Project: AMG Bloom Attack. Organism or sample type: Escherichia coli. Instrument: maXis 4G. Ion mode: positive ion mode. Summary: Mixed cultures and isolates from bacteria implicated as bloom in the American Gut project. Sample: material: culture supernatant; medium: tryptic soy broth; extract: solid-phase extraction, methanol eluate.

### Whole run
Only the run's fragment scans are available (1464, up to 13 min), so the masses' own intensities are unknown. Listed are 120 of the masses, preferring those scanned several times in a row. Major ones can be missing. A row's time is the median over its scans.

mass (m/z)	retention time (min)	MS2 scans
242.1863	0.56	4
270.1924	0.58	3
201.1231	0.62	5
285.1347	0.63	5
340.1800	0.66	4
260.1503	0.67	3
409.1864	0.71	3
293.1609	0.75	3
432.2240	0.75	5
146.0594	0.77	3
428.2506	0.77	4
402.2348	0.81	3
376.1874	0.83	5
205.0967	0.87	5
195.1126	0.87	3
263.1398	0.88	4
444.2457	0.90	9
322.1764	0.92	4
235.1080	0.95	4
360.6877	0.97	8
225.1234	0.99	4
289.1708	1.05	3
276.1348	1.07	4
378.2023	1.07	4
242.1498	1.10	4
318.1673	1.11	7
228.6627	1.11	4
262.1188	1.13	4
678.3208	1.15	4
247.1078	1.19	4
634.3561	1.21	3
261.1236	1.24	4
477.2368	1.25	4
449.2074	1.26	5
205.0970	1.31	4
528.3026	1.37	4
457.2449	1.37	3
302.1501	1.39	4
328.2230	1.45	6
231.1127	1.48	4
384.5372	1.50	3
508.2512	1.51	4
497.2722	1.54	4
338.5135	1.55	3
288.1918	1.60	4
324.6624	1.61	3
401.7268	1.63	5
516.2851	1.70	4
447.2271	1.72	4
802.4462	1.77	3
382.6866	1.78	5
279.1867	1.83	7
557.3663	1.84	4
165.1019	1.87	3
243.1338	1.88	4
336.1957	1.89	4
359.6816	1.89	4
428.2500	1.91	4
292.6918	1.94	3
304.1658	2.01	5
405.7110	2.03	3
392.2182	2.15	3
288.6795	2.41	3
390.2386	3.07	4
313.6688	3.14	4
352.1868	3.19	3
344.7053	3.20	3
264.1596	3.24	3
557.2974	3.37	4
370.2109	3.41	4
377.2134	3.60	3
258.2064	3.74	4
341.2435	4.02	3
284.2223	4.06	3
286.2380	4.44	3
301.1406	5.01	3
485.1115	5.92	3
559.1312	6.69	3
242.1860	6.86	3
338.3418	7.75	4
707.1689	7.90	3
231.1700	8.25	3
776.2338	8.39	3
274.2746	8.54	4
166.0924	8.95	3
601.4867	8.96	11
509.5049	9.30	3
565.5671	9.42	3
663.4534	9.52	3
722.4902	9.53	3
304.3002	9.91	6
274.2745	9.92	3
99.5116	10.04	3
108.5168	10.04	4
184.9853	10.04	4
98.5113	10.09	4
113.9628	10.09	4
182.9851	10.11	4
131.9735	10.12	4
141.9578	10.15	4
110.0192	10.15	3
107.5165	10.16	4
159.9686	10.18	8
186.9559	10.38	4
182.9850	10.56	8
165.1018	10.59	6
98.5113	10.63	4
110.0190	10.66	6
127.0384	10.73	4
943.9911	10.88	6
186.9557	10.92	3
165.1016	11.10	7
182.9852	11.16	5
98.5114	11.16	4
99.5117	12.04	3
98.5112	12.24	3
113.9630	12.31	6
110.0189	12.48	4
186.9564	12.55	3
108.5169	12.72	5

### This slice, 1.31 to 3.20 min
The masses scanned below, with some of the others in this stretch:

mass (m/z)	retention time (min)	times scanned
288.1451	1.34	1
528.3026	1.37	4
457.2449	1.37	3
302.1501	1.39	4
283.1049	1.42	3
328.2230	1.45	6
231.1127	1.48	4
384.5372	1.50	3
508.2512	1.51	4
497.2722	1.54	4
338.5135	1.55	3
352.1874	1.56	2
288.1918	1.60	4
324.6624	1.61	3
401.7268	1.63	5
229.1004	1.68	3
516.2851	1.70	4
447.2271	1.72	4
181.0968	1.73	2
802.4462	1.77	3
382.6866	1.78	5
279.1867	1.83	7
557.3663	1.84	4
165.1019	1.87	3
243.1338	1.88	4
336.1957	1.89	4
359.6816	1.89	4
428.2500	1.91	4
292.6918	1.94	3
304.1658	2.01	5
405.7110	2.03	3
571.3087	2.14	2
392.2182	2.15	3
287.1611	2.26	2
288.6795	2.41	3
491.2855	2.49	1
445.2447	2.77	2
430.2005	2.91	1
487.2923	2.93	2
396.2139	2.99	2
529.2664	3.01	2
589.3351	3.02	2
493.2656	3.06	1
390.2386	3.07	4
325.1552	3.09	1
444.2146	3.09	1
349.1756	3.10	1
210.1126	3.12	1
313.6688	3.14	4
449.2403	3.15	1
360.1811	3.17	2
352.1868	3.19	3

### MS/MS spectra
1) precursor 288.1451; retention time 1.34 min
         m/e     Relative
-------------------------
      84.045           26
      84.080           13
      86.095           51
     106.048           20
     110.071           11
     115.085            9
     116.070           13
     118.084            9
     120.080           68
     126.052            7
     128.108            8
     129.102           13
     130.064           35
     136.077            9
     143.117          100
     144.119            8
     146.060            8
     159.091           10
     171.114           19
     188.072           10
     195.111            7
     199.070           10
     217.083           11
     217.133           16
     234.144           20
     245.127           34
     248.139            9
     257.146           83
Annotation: Small ions: 116.070 C5H10NO2+, 115.085 C5H11N2O+, 106.048 C3H8NO3+, 86.095 C5H12N+, 84.080 C5H10N+, 84.045 C4H6NO+.

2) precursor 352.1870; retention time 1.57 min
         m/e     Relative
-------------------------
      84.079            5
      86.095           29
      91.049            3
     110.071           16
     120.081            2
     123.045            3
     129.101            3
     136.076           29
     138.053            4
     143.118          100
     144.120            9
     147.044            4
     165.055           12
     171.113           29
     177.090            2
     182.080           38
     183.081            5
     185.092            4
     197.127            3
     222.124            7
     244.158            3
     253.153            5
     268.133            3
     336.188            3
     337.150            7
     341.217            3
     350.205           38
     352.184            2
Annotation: Tentatively Gly-Leu-Tyr, CC(C)CC(NC(=O)CN)C(=O)NC(Cc1ccc(O)cc1)C(=O)O or a related isomer (C17H25N3O5, [M+H]+). Estimated probability 0.51.
Structure candidates for C17H25N3O5 [M+H]+, most likely first: Gly-Leu-Tyr, CC(C)CC(NC(=O)CN)C(=O)NC(Cc1ccc(O)cc1)C(=O)O 29%; Gly-Ile-Tyr, CCC(C)C(NC(=O)CN)C(=O)NC(Cc1ccc(O)cc1)C(=O)O 16%; something else 55%
Peak formulas, by exact mass: m/z 352.184 precursor; m/z 253.153 C13H21N2O3+ (C4H5NO2 lost); m/z 222.124 C11H16N3O2+; m/z 182.080 C9H12NO3+; m/z 171.113 C8H15N2O2+; m/z 165.055 C9H9O3+; m/z 147.044 C9H7O2+; m/z 143.118 C7H15N2O+; m/z 138.053 C7H8NO2+; m/z 136.076 C8H10NO+; m/z 110.071 C5H8N3+; m/z 86.095 C5H12N+; m/z 84.079 C5H10N+

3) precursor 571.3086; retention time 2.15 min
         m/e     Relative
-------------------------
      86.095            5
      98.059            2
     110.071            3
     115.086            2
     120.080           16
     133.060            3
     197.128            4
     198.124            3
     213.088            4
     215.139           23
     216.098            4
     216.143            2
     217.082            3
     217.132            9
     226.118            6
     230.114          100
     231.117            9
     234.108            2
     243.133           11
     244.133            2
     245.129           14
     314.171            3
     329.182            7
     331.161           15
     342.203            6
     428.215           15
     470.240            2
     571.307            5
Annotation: Tentatively CCC(C)C(NC(=O)C(N)CCC(=O)O)C(=O)NC(C(=O)N1CCCC1C(=O)NC(CC(N)=O)C(=O)O)C(C)C or a related isomer (C25H42N6O9, [M+H]+). Estimated probability 0.51.
Peak formulas, by exact mass: m/z 571.307 precursor; m/z 230.114 C9H16N3O4+; m/z 226.118 C10H16N3O3+; m/z 217.132 C13H17N2O+; m/z 216.098 C8H14N3O4+; m/z 215.139 C10H19N2O3+; m/z 120.080 C8H10N+; m/z 86.095 C5H12N+

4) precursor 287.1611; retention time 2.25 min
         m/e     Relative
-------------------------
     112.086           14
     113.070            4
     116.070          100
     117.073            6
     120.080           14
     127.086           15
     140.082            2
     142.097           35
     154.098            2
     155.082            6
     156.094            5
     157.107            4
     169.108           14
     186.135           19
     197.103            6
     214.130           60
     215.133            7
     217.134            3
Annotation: Ranked ion formulas (unconfirmed): C13H23N2O5+ 0.24. Small ions: 116.070 C5H10NO2+.

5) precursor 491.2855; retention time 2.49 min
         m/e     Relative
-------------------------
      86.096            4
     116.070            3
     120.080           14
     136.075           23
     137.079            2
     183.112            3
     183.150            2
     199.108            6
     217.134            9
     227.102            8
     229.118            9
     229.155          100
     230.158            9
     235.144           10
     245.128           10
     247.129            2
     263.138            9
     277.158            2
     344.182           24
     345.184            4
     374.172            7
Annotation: Ion formula probably C25H39N4O6+. Estimated probability 0.57.
Peak formulas, by exact mass: m/z 263.138 C14H19N2O3+; m/z 245.128 C14H17N2O2+; m/z 235.144 C13H19N2O2+; m/z 229.155 C11H21N2O3+; m/z 229.118 C10H17N2O4+; m/z 227.102 C10H15N2O4+; m/z 217.134 C13H17N2O+; m/z 199.108 C9H15N2O3+; m/z 136.075 C8H10NO+; m/z 120.080 C8H10N+

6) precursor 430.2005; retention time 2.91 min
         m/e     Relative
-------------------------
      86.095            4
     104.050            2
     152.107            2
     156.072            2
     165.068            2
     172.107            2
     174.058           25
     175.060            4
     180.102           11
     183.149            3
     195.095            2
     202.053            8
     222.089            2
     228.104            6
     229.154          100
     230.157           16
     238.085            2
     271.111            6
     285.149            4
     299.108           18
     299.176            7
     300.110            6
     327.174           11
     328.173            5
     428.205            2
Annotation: Ion C19H32N3O6S+, likely [M+H]+ of C19H31N3O6S; structure open. Estimated probability 0.86. Likely class: Carboxylic acids and derivatives.
Peak formulas, by exact mass: m/z 328.173 C16H26NO6+; m/z 327.174 C16H27N2O3S+; m/z 271.111 C12H19N2O3S+; m/z 229.154 C11H21N2O3+; m/z 228.104 C11H18NO2S+; m/z 202.053 C8H12NO3S+; m/z 180.102 C10H14NO2+; m/z 174.058 C7H12NO2S+; m/z 86.095 C5H12N+

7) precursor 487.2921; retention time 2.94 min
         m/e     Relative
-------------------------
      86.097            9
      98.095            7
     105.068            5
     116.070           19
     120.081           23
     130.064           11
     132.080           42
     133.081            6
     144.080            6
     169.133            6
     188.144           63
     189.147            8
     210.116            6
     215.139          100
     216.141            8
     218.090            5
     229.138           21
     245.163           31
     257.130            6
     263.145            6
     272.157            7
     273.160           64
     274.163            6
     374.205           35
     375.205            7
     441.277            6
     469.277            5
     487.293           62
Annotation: Ion C26H39N4O5+, likely [M+H]+ of C26H38N4O5; structure open. Estimated probability 0.75.
Peak formulas, by exact mass: m/z 487.293 precursor; m/z 469.277 C26H37N4O4+ (H2O lost); m/z 374.205 C20H28N3O4+; m/z 273.160 C16H21N2O2+; m/z 272.157 C12H22N3O4+; m/z 245.163 C15H21N2O+; m/z 218.090 C11H12N3O2+; m/z 215.139 C10H19N2O3+; m/z 188.144 C13H18N+; m/z 169.133 C9H17N2O+; m/z 144.080 C10H10N+; m/z 132.080 C9H10N+; m/z 130.064 C9H8N+; m/z 120.081 C8H10N+; m/z 116.070 C5H10NO2+; m/z 105.068 C8H9+; m/z 98.095 C6H12N+; m/z 86.097 C5H12N+

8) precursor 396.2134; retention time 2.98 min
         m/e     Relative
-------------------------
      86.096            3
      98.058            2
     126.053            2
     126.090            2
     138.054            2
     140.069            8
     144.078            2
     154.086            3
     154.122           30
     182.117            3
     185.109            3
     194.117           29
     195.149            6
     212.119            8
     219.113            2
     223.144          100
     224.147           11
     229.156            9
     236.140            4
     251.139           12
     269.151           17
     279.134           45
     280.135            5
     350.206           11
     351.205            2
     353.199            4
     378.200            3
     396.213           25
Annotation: Ion C19H30N3O6+, likely [M+H]+ of C19H29N3O6; structure open. Estimated probability 0.75.
Peak formulas, by exact mass: m/z 396.213 precursor; m/z 350.206 C18H28N3O4+ (CH2O2 lost); m/z 279.134 C14H19N2O4+; m/z 251.139 C13H19N2O3+; m/z 223.144 C12H19N2O2+; m/z 195.149 C11H19N2O+; m/z 194.117 C11H16NO2+; m/z 154.122 C9H16NO+; m/z 140.069 C7H10NO2+

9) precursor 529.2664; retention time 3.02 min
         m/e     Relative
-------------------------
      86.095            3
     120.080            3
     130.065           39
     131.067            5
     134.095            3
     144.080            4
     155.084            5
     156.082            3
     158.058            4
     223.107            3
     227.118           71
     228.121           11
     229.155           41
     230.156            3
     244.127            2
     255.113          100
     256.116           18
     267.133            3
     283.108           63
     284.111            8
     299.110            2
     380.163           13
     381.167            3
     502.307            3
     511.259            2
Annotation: Ion formula probably C27H37N4O7+. Another ion of the same compound would help confirm this. Estimated probability 0.83.
Peak formulas, by exact mass: m/z 380.163 C26H22NO2+; m/z 255.113 C15H15N2O2+; m/z 229.155 C11H21N2O3+; m/z 227.118 C14H15N2O+; m/z 158.058 C10H8NO+; m/z 155.084 C12H11+; m/z 130.065 C9H8N+

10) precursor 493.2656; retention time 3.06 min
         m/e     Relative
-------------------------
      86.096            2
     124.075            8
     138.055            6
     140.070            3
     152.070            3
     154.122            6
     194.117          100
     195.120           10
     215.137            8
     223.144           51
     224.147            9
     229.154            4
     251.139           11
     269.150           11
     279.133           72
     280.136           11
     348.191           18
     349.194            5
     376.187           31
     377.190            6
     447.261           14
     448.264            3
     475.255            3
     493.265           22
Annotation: Ion C24H37N4O7+, likely [M+H]+ of C24H36N4O7; structure open. Estimated probability 0.87.
Peak formulas, by exact mass: m/z 493.265 precursor; m/z 447.261 C23H35N4O5+ (CH2O2 lost); m/z 376.187 C19H26N3O5+; m/z 279.133 C14H19N2O4+; m/z 251.139 C13H19N2O3+; m/z 223.144 C12H19N2O2+; m/z 215.137 C10H19N2O3+; m/z 194.117 C11H16NO2+; m/z 154.122 C9H16NO+; m/z 138.055 C7H8NO2+; m/z 124.075 C7H10NO+

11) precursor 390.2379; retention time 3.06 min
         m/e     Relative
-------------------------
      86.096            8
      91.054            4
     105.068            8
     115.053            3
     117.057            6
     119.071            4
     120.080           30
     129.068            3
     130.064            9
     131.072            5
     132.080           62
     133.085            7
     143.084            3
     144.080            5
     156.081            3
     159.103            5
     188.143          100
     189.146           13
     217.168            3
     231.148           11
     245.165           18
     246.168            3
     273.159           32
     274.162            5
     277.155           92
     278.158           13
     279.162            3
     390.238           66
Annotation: Ion formula probably C21H32N3O4+. Estimated probability 0.78.
Peak formulas, by exact mass: m/z 390.238 precursor; m/z 273.159 C16H21N2O2+; m/z 245.165 C15H21N2O+; m/z 231.148 C14H19N2O+; m/z 188.143 C13H18N+; m/z 144.080 C10H10N+; m/z 132.080 C9H10N+; m/z 130.064 C9H8N+; m/z 120.080 C8H10N+; m/z 105.068 C8H9+; m/z 86.096 C5H12N+

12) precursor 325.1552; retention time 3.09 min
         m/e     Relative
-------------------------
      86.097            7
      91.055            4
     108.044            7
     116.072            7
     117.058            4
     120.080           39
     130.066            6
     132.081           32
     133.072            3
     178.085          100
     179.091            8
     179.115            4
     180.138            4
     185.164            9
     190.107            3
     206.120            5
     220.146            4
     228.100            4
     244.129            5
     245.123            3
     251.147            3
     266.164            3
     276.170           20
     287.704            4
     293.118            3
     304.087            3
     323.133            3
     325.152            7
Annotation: Ion C19H21N2O3+, likely [M+H]+ of C19H20N2O3; structure open. Estimated probability 0.88.
Structure candidates for C19H20N2O3 [M+H]+, most likely first: NC(Cc1ccccc1)C(=O)N1Cc2ccccc2CC1C(=O)O 48%; O=C(O)C(Cc1ccccc1)NC(=O)C1Cc2ccccc2CN1 14%; something else 38%
Peak formulas, by exact mass: m/z 325.152 precursor; m/z 178.085 C10H12NO2+; m/z 132.081 C9H10N+; m/z 130.066 C9H8N+; m/z 120.080 C8H10N+; m/z 108.044 C6H6NO+; m/z 91.055 C7H7+; m/z 86.097 C5H12N+

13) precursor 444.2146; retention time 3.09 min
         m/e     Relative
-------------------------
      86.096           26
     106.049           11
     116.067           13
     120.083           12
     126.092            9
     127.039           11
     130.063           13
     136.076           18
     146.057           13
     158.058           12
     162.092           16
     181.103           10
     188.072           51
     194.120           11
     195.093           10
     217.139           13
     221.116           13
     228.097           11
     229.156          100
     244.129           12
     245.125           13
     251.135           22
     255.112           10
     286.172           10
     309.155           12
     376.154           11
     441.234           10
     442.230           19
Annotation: Small ions: 106.049 C3H8NO3+, 86.096 C5H12N+.

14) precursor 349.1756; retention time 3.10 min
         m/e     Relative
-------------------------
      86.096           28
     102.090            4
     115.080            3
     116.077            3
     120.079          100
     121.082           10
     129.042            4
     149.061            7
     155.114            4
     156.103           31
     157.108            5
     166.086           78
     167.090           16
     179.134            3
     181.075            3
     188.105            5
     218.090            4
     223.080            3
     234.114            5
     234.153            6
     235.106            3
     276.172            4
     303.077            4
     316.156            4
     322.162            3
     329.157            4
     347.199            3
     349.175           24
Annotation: Ion C18H25N2O5+, likely [M+H]+ of C18H24N2O5; structure open. Estimated probability 0.84. Likely class: Carboxylic acids and derivatives.
Peak formulas, by exact mass: m/z 349.175 precursor; m/z 188.105 C12H14NO+; m/z 166.086 C9H12NO2+; m/z 156.103 C8H14NO2+; m/z 120.079 C8H10N+; m/z 86.096 C5H12N+

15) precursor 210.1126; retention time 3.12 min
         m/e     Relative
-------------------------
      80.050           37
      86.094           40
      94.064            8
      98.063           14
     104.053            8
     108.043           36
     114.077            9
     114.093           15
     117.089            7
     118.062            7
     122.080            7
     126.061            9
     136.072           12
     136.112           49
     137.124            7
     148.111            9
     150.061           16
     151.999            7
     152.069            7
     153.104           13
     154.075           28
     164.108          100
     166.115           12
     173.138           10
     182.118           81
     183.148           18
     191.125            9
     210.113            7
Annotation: Ion C11H16NO3+, likely [M+H]+ of C11H15NO3; structure open. Estimated probability 0.83.
Peak formulas, by exact mass: m/z 210.113 precursor; m/z 182.118 C10H16NO2+ (CO lost); m/z 164.108 C10H14NO+ (CH2O2 lost); m/z 152.069 C8H10NO2+ (C3H6O lost); m/z 148.111 C10H14N+ (CH2O3 lost); m/z 136.112 C9H14N+ (C2H2O3 lost); m/z 122.080 C4H12NO3+ (C7H4 lost); m/z 117.089 C6H13O2+ (C5H3NO lost); m/z 108.043 C6H6NO+; m/z 94.064 C6H8N+; m/z 80.050 C5H6N+

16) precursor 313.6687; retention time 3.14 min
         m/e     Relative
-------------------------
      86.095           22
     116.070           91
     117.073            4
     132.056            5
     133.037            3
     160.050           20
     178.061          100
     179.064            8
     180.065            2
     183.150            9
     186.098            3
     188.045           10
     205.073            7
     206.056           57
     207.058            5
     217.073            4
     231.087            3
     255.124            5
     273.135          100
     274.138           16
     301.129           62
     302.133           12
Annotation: Small ions: 86.095 C5H12N+.

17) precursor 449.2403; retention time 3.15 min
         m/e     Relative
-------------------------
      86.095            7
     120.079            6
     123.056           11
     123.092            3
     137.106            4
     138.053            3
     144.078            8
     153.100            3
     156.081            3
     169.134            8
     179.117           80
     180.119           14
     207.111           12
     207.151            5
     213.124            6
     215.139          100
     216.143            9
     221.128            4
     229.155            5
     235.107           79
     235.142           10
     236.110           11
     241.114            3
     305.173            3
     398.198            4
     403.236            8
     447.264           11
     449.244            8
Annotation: Ion C22H33N4O6+, likely [M+H]+ of C22H32N4O6; structure open. Estimated probability 0.79.
Peak formulas, by exact mass: m/z 403.236 C21H31N4O4+ (CH2O2 lost); m/z 235.142 C13H19N2O2+; m/z 235.107 C12H15N2O3+; m/z 229.155 C11H21N2O3+; m/z 221.128 C12H17N2O2+; m/z 215.139 C10H19N2O3+; m/z 207.111 C11H15N2O2+; m/z 179.117 C10H15N2O+; m/z 169.134 C9H17N2O+; m/z 123.056 C6H7N2O+; m/z 120.079 C8H10N+; m/z 86.095 C5H12N+

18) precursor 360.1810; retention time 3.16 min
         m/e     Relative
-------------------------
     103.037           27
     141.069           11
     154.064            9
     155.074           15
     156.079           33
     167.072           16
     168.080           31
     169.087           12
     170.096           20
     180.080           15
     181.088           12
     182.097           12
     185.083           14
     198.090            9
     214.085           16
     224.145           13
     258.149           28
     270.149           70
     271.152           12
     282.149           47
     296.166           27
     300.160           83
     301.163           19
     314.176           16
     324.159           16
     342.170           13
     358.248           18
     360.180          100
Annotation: Ion C20H26NO5+, likely [M+H]+ of C20H25NO5; structure open. Estimated probability 0.89.
Peak formulas, by exact mass: m/z 342.170 C20H24NO4+ (H2O lost); m/z 324.159 C20H22NO3+ (2 H2O lost); m/z 314.176 C19H24NO3+ (CH2O2 lost); m/z 300.160 C18H22NO3+ (C2H4O2 lost); m/z 296.166 C19H22NO2+ (CH2O2 + H2O lost); m/z 282.149 C18H20NO2+ (C2H6O3 lost); m/z 270.149 C17H20NO2+ (C3H6O3 lost); m/z 258.149 C16H20NO2+; m/z 224.145 C16H18N+; m/z 214.085 C13H12NO2+; m/z 198.090 C13H12NO+; m/z 182.097 C13H12N+; m/z 180.080 C13H10N+; m/z 170.096 C12H12N+; m/z 169.087 C9H13O3+; m/z 168.080 C12H10N+; m/z 156.079 C11H10N+; m/z 154.064 C11H8N+; m/z 141.069 C11H9+; m/z 103.037 C4H7O3+

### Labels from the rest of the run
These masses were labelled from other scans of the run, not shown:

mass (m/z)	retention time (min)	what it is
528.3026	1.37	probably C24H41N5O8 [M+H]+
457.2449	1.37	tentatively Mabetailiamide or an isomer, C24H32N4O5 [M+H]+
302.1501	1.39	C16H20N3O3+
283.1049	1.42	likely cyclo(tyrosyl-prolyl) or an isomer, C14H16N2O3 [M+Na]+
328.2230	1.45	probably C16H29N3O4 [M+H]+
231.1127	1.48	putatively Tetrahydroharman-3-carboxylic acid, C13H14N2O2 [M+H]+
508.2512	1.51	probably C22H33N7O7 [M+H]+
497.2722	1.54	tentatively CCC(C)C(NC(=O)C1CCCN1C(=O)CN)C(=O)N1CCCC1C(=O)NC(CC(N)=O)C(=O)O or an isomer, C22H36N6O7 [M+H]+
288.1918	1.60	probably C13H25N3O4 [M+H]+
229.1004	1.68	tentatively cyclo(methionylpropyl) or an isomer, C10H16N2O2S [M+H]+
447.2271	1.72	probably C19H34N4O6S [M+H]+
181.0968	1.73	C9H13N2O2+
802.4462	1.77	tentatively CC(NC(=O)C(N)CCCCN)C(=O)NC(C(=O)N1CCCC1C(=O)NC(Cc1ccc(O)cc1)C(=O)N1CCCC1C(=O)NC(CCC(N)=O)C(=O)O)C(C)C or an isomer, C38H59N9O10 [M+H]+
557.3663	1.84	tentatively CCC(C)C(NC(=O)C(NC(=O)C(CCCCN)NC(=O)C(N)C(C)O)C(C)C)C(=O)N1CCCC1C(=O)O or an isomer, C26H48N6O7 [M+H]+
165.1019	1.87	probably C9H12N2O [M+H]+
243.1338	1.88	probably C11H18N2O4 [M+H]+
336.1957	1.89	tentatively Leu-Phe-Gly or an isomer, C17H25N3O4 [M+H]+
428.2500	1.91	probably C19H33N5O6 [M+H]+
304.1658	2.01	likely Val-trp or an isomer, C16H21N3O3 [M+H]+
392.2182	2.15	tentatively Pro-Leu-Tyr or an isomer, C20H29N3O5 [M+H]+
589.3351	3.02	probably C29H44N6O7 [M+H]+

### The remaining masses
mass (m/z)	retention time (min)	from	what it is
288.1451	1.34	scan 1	no label
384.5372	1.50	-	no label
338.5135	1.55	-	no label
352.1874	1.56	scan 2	tentatively Gly-Leu-Tyr or an isomer, C17H25N3O5 [M+H]+
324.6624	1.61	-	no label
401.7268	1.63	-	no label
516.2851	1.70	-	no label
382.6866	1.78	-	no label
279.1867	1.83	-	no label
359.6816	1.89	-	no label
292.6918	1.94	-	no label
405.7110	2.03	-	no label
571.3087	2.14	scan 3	tentatively CCC(C)C(NC(=O)C(N)CCC(=O)O)C(=O)NC(C(=O)N1CCCC1C(=O)NC(CC(N)=O)C(=O)O)C(C)C or an isomer, C25H42N6O9 [M+H]+
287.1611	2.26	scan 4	no label
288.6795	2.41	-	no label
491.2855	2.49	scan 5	tentatively C25H39N4O6+
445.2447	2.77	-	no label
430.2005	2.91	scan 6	probably C19H31N3O6S [M+H]+
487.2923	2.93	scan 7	probably C26H38N4O5 [M+H]+
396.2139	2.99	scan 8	probably C19H29N3O6 [M+H]+
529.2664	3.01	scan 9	tentatively C27H37N4O7+
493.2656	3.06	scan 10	probably C24H36N4O7 [M+H]+
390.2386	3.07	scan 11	tentatively C21H32N3O4+
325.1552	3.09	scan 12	probably C19H20N2O3 [M+H]+
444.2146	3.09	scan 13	no label
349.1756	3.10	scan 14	probably C18H24N2O5 [M+H]+
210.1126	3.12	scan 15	probably C11H15NO3 [M+H]+
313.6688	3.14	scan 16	no label
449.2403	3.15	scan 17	probably C22H32N4O6 [M+H]+
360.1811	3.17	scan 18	probably C20H25NO5 [M+H]+
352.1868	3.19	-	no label